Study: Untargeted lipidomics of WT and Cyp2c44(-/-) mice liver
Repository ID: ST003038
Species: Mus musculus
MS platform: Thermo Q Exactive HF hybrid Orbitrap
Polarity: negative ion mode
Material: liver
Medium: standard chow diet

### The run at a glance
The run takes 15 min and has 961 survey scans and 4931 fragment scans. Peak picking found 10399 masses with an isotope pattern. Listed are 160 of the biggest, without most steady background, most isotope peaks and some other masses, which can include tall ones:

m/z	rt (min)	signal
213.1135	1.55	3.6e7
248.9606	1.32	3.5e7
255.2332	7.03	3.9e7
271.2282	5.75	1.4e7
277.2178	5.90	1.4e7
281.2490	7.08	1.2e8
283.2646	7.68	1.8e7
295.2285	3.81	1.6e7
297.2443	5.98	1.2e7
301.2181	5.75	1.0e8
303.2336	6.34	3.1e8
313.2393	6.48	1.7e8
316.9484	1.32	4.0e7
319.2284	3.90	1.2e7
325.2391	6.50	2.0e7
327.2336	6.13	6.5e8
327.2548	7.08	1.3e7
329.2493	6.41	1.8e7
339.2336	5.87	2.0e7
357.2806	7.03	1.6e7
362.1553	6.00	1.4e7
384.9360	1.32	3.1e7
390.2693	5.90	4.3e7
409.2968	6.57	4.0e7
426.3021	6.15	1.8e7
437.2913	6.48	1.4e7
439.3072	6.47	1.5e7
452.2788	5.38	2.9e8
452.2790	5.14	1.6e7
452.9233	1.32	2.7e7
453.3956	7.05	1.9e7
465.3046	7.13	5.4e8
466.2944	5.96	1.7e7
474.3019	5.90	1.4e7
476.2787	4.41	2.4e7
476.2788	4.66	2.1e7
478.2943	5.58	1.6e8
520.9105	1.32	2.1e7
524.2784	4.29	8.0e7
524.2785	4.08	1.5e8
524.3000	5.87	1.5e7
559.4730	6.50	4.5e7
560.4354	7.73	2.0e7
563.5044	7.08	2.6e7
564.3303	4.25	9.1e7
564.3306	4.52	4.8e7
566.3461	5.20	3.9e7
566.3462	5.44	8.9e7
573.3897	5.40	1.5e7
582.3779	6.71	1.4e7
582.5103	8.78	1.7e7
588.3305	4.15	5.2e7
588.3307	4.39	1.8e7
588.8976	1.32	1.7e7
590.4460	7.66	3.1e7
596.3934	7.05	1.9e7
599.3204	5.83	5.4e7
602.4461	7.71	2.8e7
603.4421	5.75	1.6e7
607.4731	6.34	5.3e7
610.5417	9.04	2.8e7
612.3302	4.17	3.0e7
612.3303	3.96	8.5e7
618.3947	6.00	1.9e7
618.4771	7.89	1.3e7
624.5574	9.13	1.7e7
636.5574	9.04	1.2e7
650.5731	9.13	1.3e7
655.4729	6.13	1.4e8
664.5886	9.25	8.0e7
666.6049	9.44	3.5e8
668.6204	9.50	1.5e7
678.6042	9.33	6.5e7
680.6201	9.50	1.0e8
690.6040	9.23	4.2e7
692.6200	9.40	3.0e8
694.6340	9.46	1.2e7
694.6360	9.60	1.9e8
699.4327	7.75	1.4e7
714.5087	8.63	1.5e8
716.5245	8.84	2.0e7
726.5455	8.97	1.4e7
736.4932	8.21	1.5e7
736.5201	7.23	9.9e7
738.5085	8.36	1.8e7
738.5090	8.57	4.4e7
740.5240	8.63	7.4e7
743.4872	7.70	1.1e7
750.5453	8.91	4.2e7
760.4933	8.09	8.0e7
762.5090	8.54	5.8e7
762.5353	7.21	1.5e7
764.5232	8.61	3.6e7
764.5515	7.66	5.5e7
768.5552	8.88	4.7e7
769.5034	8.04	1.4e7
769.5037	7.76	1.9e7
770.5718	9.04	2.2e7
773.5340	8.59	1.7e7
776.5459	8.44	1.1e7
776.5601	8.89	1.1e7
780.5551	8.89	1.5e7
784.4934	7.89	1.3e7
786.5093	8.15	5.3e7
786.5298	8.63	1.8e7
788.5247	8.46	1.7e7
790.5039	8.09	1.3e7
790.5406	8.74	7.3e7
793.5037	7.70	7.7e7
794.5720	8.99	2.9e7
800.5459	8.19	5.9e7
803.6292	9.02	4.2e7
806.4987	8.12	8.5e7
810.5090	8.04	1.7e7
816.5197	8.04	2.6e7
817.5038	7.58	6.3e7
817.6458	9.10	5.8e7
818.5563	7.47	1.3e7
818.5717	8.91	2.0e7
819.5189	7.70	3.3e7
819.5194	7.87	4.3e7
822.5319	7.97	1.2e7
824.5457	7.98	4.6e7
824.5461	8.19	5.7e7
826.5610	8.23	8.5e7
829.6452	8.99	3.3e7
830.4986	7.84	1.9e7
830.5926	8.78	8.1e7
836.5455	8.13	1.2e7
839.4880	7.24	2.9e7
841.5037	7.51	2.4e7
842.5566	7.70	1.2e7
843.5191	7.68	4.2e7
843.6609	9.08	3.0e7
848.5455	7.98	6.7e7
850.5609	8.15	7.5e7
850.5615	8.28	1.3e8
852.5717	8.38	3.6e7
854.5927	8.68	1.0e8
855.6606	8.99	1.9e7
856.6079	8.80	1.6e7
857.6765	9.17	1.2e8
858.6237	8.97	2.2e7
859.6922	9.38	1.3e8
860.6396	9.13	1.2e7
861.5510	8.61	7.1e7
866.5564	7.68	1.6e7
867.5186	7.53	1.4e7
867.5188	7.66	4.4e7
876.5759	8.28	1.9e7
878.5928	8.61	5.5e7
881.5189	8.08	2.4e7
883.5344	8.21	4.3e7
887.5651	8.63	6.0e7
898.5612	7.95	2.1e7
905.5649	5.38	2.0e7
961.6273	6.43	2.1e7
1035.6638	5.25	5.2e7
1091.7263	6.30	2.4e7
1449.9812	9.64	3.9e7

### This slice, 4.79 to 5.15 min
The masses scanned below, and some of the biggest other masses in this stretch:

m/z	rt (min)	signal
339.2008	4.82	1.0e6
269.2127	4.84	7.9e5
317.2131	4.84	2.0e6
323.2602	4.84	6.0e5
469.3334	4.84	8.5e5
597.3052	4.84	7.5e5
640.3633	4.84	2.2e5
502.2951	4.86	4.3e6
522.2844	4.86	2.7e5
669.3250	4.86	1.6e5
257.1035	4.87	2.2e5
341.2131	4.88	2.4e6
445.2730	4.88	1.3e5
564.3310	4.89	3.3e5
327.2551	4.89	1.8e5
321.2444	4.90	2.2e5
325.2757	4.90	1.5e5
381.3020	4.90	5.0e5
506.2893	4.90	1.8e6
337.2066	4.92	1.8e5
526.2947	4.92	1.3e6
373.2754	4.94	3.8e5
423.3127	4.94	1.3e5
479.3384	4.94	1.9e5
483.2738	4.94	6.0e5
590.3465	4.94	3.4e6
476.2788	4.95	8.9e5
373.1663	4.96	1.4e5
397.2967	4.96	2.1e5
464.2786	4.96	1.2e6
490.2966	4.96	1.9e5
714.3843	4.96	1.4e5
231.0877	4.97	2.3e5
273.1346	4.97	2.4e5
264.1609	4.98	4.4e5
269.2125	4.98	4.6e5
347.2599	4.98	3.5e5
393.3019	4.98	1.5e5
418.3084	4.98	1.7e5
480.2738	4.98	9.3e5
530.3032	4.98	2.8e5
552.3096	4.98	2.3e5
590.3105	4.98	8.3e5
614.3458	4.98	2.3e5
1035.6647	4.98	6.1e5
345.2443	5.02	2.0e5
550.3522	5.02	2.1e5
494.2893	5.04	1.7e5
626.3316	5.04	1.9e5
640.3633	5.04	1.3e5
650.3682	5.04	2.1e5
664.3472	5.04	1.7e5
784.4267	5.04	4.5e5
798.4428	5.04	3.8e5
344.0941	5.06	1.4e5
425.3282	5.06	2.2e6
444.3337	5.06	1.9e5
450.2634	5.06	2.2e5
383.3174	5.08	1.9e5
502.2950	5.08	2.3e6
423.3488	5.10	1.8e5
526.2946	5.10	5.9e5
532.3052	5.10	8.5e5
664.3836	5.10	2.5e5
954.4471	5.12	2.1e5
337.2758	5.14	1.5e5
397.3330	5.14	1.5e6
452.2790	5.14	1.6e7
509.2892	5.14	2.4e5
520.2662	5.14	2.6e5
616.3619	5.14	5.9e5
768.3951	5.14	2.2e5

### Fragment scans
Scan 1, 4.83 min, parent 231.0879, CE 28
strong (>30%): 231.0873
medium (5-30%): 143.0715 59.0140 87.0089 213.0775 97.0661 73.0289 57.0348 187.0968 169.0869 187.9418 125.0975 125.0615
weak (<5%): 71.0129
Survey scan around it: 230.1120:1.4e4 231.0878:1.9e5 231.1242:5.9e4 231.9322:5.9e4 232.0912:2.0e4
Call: Composition C10H15O6-; not identified further. Estimated probability 1.00.
Annotated peaks:
  231.0873 = precursor
  213.0775 = C10H13O5- loss of H2O
  169.0869 = C9H13O3- loss of CH2O3
  143.0715 = C7H11O3- loss of C3H4O3
  125.0975 = C8H13O- loss of C2H2O5
  125.0615 = C7H9O2- loss of C3H6O4
  97.0661 = C6H9O- loss of C4H6O5
  87.0089 = C3H3O3- loss of C7H12O3
  73.0289 = C3H5O2- loss of C7H10O4
  59.0140 = C2H3O2- loss of C8H12O4
  57.0348 = C3H5O- loss of C7H10O5

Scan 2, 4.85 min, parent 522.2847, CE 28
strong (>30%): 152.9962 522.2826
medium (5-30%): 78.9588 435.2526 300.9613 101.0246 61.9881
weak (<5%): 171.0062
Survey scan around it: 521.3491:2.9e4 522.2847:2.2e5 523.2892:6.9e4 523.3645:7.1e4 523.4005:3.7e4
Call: Composition C24H45NO9P-; not identified further. Estimated probability 1.00. Class: Glycerophospholipids.
Annotated peaks:
  522.2826 = precursor
  435.2526 = C21H40O7P- loss of C3H5NO2
  171.0062 = C3H8O6P-
  152.9962 = C3H6O5P-
  101.0246 = C4H5O3-
  78.9588 = O3P-

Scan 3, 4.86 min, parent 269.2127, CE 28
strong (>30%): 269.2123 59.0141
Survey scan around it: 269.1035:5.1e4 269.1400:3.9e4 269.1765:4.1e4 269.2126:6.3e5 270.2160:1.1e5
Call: Composition C16H29O3-; not identified further. Estimated probability 0.99.
Annotated peaks:
  269.2123 = precursor
  59.0141 = C2H3O2-

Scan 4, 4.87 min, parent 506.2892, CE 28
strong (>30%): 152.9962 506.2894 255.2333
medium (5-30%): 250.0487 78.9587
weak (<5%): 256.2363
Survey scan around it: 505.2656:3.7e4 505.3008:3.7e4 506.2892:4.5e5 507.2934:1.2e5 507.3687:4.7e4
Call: C24H45NO8P-; most likely C24H46NO8P as [M-H]-. No structure assigned. Estimated probability 0.91. Class: Glycerophospholipids.
Annotated peaks:
  506.2894 = precursor
  255.2333 = C16H31O2-
  250.0487 = C8H13NO6P-
  152.9962 = C3H6O5P-
  78.9587 = O3P-
Possible structures for C24H46NO8P [M-H]- (probability):
  CCCCCCCCCCCCCCCC(=O)OCC(COP(=O)(O)O)OC(=O)C1CCCN1 (in silico), p=7%
  CCCCCCCCCCCCCCCC(=O)OCC(O)COP(=O)(O)OCCN=CCC=O (in silico), p=5%
  C=CC(=O)NCCOP(=O)(O)OCC(O)COC(=O)CCCCCCCCCCCCCCC (in silico), p=4%
  other, p=84%

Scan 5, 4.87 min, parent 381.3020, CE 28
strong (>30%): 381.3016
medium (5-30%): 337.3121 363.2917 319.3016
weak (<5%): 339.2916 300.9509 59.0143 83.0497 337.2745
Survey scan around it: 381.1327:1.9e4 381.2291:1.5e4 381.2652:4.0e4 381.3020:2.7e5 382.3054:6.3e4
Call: C23H41O4-; most likely C23H42O4 as [M-H]-. No structure assigned. Estimated probability 0.97.
Annotated peaks:
  381.3016 = precursor
  363.2917 = C23H39O3- loss of H2O
  339.2916 = C21H39O3- loss of C2H2O
  337.3121 = C22H41O2- loss of CO2
  337.2745 = C21H37O3- loss of C2H4O
  319.3016 = C22H39O- loss of CH2O3
  83.0497 = C5H7O-
  59.0143 = C2H3O2-

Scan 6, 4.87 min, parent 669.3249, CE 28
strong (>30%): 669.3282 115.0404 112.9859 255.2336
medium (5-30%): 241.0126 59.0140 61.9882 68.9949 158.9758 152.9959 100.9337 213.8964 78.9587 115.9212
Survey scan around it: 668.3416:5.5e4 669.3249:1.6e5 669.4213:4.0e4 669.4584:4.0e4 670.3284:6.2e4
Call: Small ions: 115.0404 C5H7O3-, 59.0140 C2H3O2-.

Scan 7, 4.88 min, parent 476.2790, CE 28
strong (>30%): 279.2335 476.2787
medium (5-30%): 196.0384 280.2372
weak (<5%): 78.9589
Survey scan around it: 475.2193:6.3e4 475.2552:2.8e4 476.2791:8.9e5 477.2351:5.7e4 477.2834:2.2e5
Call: Fragments are those of a lysophosphatidylethanolamine. Mass fits LPE 18:2, C23H44NO7P, as [M-H]-.
Annotated peaks:
  476.2787 = precursor
  279.2335 = C18H31O2- loss of C5H12NO5P
  196.0384 = C5H11NO5P-
  78.9589 = O3P-

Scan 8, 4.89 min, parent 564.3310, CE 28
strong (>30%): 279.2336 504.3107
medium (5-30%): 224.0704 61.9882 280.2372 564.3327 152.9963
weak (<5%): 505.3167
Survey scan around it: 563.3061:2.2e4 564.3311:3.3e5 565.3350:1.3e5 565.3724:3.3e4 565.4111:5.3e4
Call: [M+HCOO]- of LPC 18:2, C26H50NO7P (rule-based lipid annotation).
Annotated peaks:
  564.3327 = precursor
  504.3107 = C25H47NO7P- loss of C2H4O2
  279.2336 = C18H31O2-
  224.0704 = C7H15NO5P-
  152.9963 = C3H6O5P-

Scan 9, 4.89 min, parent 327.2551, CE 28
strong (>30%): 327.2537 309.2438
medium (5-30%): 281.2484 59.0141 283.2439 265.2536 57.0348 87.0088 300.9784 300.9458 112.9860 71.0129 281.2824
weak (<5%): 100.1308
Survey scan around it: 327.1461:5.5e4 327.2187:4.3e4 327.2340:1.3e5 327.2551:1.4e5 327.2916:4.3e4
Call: Composition C19H35O4-; not identified further. Estimated probability 0.99.
Annotated peaks:
  327.2537 = precursor
  309.2438 = C19H33O3- loss of H2O
  281.2484 = C18H33O2- loss of CH2O2
  265.2536 = C18H33O- loss of CH2O3
  87.0088 = C3H3O3-
  59.0141 = C2H3O2-
  57.0348 = C3H5O-

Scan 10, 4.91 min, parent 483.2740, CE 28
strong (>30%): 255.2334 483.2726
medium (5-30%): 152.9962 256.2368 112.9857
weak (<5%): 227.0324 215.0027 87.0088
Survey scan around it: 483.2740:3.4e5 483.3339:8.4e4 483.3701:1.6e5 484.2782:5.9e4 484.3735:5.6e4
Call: Fragments are those of a lysophosphatidylglycerol. Mass fits LPG 16:0, C22H45O9P, as [M-H]-.
Annotated peaks:
  483.2726 = precursor
  255.2334 = C16H31O2-
  227.0324 = C6H12O7P-
  152.9962 = C3H6O5P-
  87.0088 = C3H3O3-

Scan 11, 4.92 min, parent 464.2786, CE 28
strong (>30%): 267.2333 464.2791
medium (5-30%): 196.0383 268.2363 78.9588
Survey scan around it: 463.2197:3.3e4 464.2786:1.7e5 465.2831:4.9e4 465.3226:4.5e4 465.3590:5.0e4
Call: Level 3: LPE 17:1 | C22H44NO7P | [M-H]-.
Annotated peaks:
  464.2791 = precursor
  267.2333 = C17H31O2- loss of C5H12NO5P
  196.0383 = C5H11NO5P-
  78.9588 = O3P-

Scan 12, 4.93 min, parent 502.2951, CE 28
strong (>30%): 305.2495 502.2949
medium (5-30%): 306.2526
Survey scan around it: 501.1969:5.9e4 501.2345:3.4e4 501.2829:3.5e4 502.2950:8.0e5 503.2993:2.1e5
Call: [M-H]- of LPE 20:3, C25H46NO7P (rule-based lipid annotation).
Annotated peaks:
  502.2949 = precursor
  305.2495 = C20H33O2- loss of C5H12NO5P

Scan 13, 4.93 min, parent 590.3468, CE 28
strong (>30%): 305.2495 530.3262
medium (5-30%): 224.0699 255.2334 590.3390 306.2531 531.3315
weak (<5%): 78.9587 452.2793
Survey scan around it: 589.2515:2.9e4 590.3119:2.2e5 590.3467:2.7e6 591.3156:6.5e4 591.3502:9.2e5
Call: lysophosphatidylcholine; LPC 20:3; C28H52NO7P; [M+HCOO]-.
Annotated peaks:
  530.3262 = C27H49NO7P- loss of C2H4O2
  452.2793 = C21H43NO7P- loss of C8H10O2
  305.2495 = C20H33O2-
  255.2334 = C16H31O2-
  224.0699 = C7H15NO5P-
  78.9587 = O3P-

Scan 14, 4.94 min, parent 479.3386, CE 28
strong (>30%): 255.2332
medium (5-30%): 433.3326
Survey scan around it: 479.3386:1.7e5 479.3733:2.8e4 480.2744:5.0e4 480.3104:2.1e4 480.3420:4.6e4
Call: Composition C28H47O6-; not identified further. Estimated probability 0.99.
Annotated peaks:
  433.3326 = C27H45O4- loss of CH2O2
  255.2332 = C16H31O2-

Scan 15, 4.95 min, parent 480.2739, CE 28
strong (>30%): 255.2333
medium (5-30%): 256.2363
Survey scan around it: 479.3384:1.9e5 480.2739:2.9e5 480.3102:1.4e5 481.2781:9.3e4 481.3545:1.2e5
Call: C22H43NO8P-; most likely C22H44NO8P as [M-H]-. No structure assigned. Estimated probability 0.97. Class: Glycerophospholipids.
Annotated peaks:
  255.2333 = C16H31O2-
Possible structures for C22H44NO8P [M-H]- (probability):
  CCCCCCCCCCCCCCCC(=O)OCC(O)COP(=O)(O)OCCNC=O (in silico), p=10%
  CCCCCCCCCCCCCCCC(=O)OCC(COP(=O)(O)OCCN)OC=O (in silico), p=7%
  other, p=83%

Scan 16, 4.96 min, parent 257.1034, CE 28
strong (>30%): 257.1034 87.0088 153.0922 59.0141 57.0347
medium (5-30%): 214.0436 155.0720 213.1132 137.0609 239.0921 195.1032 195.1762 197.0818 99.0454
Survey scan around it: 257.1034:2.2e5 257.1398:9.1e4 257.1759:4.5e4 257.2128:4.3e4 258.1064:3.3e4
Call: Composition C12H17O6-; not identified further. Estimated probability 0.99.
Annotated peaks:
  257.1034 = precursor
  239.0921 = C12H15O5- loss of H2O
  213.1132 = C11H17O4- loss of CO2
  197.0818 = C10H13O4- loss of C2H4O2
  195.1032 = C11H15O3- loss of CH2O3
  155.0720 = C8H11O3- loss of C4H6O3
  153.0922 = C9H13O2- loss of C3H4O4
  137.0609 = C8H9O2- loss of C4H8O4
  99.0454 = C5H7O2- loss of C7H10O4
  87.0088 = C3H3O3- loss of C9H14O3
  59.0141 = C2H3O2- loss of C10H14O4
  57.0347 = C3H5O-

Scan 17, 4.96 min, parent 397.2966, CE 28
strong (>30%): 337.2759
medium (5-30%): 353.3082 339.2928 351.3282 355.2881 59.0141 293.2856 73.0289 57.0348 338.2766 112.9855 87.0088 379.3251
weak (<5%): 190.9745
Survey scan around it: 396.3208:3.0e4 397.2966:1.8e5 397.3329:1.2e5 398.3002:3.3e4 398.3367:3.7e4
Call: Formula candidates: C23H41O5- 0.42. Neutral losses: C2H4O2 to 337.2759. Small ions: 87.0088 C3H3O3-, 59.0141 C2H3O2-, 57.0348 C3H5O-. The spectrum may be mixed.

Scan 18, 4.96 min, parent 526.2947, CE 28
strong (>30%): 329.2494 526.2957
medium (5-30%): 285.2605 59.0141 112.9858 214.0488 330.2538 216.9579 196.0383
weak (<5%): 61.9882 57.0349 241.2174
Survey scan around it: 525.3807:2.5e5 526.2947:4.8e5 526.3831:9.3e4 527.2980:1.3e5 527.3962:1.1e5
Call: Fragments are those of a lysophosphatidylethanolamine. Mass fits LPE 22:5, C27H46NO7P, as [M-H]-.
Annotated peaks:
  526.2957 = precursor
  329.2494 = C22H33O2- loss of C5H12NO5P
  241.2174 = C15H29O2-
  214.0488 = C5H13NO6P-
  196.0383 = C5H11NO5P-
  59.0141 = C2H3O2-
  57.0349 = C3H5O-

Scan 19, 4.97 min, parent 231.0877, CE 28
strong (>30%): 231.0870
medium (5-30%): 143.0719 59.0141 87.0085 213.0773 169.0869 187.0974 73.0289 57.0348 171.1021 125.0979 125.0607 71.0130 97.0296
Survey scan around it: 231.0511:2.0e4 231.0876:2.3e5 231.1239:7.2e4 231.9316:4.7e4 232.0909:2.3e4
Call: Composition C10H15O6-; not identified further. Estimated probability 1.00.
Annotated peaks:
  231.0870 = precursor
  213.0773 = C10H13O5- loss of H2O
  187.0974 = C9H15O4- loss of CO2
  169.0869 = C9H13O3- loss of CH2O3
  143.0719 = C7H11O3- loss of C3H4O3
  125.0979 = C8H13O- loss of C2H2O5
  125.0607 = C7H9O2- loss of C3H6O4
  97.0296 = C5H5O2- loss of C5H10O4
  87.0085 = C3H3O3- loss of C7H12O3
  73.0289 = C3H5O2- loss of C7H10O4
  71.0130 = C3H3O2- loss of C7H12O4
  59.0141 = C2H3O2- loss of C8H12O4
  57.0348 = C3H5O- loss of C7H10O5

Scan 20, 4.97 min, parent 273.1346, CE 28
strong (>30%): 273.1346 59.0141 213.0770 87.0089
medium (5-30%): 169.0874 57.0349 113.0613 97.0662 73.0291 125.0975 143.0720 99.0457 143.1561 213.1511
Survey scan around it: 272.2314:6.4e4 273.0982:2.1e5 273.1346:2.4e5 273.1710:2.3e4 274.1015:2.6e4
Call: Composition C13H21O6-; not identified further. Estimated probability 1.00.
Annotated peaks:
  273.1346 = precursor
  213.0770 = C10H13O5- loss of C3H8O
  169.0874 = C9H13O3- loss of C4H8O3
  143.0720 = C7H11O3- loss of C6H10O3
  125.0975 = C8H13O- loss of C5H8O5
  113.0613 = C6H9O2- loss of C7H12O4
  99.0457 = C5H7O2- loss of C8H14O4
  97.0662 = C6H9O- loss of C7H12O5
  87.0089 = C3H3O3- loss of C10H18O3
  73.0291 = C3H5O2-
  59.0141 = C2H3O2-
  57.0349 = C3H5O-

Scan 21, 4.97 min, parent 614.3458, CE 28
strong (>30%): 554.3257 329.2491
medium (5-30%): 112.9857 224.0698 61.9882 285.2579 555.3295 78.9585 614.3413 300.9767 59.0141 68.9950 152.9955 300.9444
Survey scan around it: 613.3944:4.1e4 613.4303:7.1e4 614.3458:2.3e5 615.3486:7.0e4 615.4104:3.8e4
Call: lysophosphatidylcholine; LPC 22:5; C30H52NO7P; [M+HCOO]-.
Annotated peaks:
  614.3413 = precursor
  554.3257 = C29H49NO7P- loss of C2H4O2
  329.2491 = C22H33O2-
  300.9767 = C10H6O9P-
  224.0698 = C7H15NO5P-
  152.9955 = C3H6O5P-
  78.9585 = O3P-
  59.0141 = C2H3O2-

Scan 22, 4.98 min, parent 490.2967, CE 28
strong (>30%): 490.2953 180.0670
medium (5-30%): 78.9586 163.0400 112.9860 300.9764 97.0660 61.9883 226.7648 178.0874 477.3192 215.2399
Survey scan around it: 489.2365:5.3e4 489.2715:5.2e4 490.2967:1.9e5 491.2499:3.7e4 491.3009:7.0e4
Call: Ion formula probably C31H40NO4-. Estimated probability 0.73. Class: Carboxylic acids and derivatives.
Annotated peaks:
  490.2953 = precursor
  180.0670 = C9H10NO3-
  178.0874 = C10H12NO2-
  163.0400 = C9H7O3-
  97.0660 = C6H9O-

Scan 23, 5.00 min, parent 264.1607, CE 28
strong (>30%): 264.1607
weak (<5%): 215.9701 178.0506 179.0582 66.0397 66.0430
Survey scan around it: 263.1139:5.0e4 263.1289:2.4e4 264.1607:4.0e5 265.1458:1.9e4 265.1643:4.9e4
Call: Ion formula probably C15H22NO3-.

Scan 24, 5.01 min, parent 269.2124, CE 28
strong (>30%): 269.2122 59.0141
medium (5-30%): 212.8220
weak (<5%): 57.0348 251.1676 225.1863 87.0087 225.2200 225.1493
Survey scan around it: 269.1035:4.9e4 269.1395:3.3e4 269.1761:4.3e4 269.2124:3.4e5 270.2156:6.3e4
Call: Composition C16H29O3-; not identified further. Estimated probability 0.99.
Annotated peaks:
  269.2122 = precursor
  225.1863 = C14H25O2- loss of C2H4O
  225.1493 = C13H21O3- loss of C3H8
  87.0087 = C3H3O3- loss of C13H26
  59.0141 = C2H3O2-
  57.0348 = C3H5O-

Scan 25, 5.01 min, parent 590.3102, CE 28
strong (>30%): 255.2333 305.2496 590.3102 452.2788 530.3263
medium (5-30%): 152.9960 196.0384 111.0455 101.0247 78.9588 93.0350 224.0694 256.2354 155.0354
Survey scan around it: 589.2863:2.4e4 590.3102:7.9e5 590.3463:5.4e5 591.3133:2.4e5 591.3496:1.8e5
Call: Ion formula probably C28H49NO10P-.
Annotated peaks:
  590.3102 = precursor
  452.2788 = C21H43NO7P- loss of C7H6O3
  305.2496 = C20H33O2-
  255.2333 = C16H31O2-
  224.0694 = C7H15NO5P-
  196.0384 = C5H11NO5P-
  155.0354 = C7H7O4-
  152.9960 = C3H6O5P-
  111.0455 = C6H7O2-
  101.0247 = C4H5O3-
  93.0350 = C6H5O-
  78.9588 = O3P-

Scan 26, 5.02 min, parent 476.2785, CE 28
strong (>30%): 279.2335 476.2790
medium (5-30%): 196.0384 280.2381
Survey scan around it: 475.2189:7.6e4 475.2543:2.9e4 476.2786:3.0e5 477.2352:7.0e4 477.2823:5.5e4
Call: LPE 18:2, C23H44NO7P, [M-H]-; lysophosphatidylethanolamine by its class-specific fragments.
Annotated peaks:
  476.2790 = precursor
  279.2335 = C18H31O2- loss of C5H12NO5P
  196.0384 = C5H11NO5P-

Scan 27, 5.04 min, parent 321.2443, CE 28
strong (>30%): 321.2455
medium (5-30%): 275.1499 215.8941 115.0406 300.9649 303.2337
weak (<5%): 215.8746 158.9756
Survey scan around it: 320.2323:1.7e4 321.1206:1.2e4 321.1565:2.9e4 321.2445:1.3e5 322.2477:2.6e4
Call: Ion formula probably C20H33O3-.

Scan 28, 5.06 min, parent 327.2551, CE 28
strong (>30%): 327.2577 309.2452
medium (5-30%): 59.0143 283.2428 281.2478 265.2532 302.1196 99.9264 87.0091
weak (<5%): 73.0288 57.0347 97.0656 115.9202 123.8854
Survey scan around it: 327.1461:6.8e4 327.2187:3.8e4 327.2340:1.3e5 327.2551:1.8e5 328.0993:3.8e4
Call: Neutral losses: H2O to 309.2452. Small ions: 87.0091 C3H3O3-, 59.0143 C2H3O2-, 57.0347 C3H5O-. The spectrum may be mixed.

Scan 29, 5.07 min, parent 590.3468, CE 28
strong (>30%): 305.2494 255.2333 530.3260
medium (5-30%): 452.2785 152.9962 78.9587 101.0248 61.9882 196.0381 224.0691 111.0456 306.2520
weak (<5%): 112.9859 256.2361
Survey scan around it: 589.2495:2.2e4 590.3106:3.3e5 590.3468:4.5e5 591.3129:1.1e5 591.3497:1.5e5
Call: Level 3: LPC 20:3 | C28H52NO7P | [M+HCOO]-.
Annotated peaks:
  530.3260 = C27H49NO7P- loss of C2H4O2
  452.2785 = C21H43NO7P- loss of C8H10O2
  305.2494 = C20H33O2-
  255.2333 = C16H31O2-
  224.0691 = C7H15NO5P-
  196.0381 = C5H11NO5P-
  152.9962 = C3H6O5P-
  111.0456 = C6H7O2-
  101.0248 = C4H5O3-
  78.9587 = O3P-

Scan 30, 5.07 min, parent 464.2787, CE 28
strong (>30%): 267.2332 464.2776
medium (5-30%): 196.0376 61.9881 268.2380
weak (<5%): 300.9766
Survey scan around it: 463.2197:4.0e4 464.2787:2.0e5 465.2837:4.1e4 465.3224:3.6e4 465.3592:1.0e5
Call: Lipid: LPE 17:1 (C22H44NO7P, [M-H]-).
Annotated peaks:
  464.2776 = precursor
  267.2332 = C17H31O2- loss of C5H12NO5P
  196.0376 = C5H11NO5P-

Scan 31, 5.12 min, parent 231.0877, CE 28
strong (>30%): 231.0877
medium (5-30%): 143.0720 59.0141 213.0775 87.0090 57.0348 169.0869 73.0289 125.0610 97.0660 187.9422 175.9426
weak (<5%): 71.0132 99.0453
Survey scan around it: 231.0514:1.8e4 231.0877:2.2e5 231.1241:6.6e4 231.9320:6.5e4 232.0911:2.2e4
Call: Composition C10H15O6-; not identified further. Estimated probability 1.00.
Annotated peaks:
  231.0877 = precursor
  213.0775 = C10H13O5- loss of H2O
  169.0869 = C9H13O3- loss of CH2O3
  143.0720 = C7H11O3- loss of C3H4O3
  125.0610 = C7H9O2- loss of C3H6O4
  99.0453 = C5H7O2- loss of C5H8O4
  97.0660 = C6H9O- loss of C4H6O5
  87.0090 = C3H3O3- loss of C7H12O3
  73.0289 = C3H5O2- loss of C7H10O4
  71.0132 = C3H3O2- loss of C7H12O4
  59.0141 = C2H3O2- loss of C8H12O4
  57.0348 = C3H5O- loss of C7H10O5

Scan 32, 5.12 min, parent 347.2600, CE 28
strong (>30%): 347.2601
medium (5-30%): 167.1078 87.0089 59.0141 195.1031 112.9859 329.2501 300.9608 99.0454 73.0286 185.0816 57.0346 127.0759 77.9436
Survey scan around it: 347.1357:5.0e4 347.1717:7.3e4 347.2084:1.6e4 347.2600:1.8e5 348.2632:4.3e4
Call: C22H35O3-; most likely C22H36O3 as [M-H]-. No structure assigned. Estimated probability 0.88.
Annotated peaks:
  347.2601 = precursor
  329.2501 = C22H33O2- loss of H2O
  195.1031 = C11H15O3- loss of C11H20
  167.1078 = C10H15O2- loss of C12H20O
  127.0759 = C7H11O2-
  99.0454 = C5H7O2-
  87.0089 = C3H3O3-
  73.0286 = C3H5O2-
  59.0141 = C2H3O2-
  57.0346 = C3H5O-

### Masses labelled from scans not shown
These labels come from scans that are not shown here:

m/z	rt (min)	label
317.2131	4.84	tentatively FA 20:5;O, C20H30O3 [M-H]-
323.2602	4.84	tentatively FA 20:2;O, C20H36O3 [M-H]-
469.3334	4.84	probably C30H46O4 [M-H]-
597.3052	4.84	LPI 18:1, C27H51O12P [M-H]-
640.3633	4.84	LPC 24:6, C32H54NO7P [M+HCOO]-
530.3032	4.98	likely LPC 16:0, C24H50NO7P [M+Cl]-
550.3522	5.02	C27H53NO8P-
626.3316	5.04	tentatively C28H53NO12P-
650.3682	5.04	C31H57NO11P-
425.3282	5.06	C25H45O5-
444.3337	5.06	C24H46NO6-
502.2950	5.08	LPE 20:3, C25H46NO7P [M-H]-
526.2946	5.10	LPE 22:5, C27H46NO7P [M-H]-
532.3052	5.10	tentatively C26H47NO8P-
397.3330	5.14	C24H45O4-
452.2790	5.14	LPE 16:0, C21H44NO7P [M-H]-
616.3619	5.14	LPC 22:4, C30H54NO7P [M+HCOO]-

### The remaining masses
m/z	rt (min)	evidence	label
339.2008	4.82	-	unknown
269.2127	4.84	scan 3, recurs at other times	C16H29O3- (perhaps background, or a peak's tail)
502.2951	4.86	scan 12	LPE 20:3, C25H46NO7P [M-H]-
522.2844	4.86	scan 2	C24H45NO9P-
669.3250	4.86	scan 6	unknown
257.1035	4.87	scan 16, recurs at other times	C12H17O6- (perhaps background, or a peak's tail)
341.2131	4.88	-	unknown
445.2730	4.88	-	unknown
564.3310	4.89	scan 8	LPC 18:2, C26H50NO7P [M+HCOO]-
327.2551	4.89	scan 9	C19H35O4-
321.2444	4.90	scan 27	tentatively C20H33O3-
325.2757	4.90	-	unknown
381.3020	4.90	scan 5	probably C23H42O4 [M-H]-
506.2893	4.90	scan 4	probably C24H46NO8P [M-H]-
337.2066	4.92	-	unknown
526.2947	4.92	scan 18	LPE 22:5, C27H46NO7P [M-H]-
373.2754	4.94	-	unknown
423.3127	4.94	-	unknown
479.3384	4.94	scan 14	C28H47O6-
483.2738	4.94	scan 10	LPG 16:0, C22H45O9P [M-H]-
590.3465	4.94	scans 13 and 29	LPC 20:3, C28H52NO7P [M+HCOO]-
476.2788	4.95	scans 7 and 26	LPE 18:2, C23H44NO7P [M-H]-
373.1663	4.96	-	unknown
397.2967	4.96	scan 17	unknown
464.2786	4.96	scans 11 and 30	LPE 17:1, C22H44NO7P [M-H]-
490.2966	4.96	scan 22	tentatively C31H40NO4-
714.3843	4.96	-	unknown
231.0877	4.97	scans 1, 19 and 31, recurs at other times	C10H15O6- (perhaps background, or a peak's tail)
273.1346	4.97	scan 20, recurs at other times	C13H21O6- (perhaps background, or a peak's tail)
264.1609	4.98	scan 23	tentatively C15H22NO3-
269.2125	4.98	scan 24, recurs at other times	C16H29O3- (perhaps background, or a peak's tail)
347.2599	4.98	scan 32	probably C22H36O3 [M-H]-
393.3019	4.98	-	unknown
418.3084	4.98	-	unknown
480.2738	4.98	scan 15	probably C22H44NO8P [M-H]-
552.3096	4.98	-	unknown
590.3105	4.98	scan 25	tentatively C28H49NO10P-
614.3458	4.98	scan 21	LPC 22:5, C30H52NO7P [M+HCOO]-
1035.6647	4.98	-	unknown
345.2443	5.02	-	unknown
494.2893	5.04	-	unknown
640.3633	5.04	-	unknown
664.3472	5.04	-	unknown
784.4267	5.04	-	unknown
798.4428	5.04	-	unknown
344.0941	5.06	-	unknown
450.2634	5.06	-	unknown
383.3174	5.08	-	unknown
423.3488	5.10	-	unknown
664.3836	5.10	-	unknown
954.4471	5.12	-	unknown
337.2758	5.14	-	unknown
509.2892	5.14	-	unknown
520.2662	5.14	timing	probably [M-H+HCOONa]- of the molecule that gives 452.2790 (LPE 16:0)
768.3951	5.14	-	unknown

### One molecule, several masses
- At 5.14 min, 2 masses probably come from one molecule, LPE 16:0 (C21H44NO7P): 452.2790 [M-H]- and 520.2662 [M-H+HCOONa]-.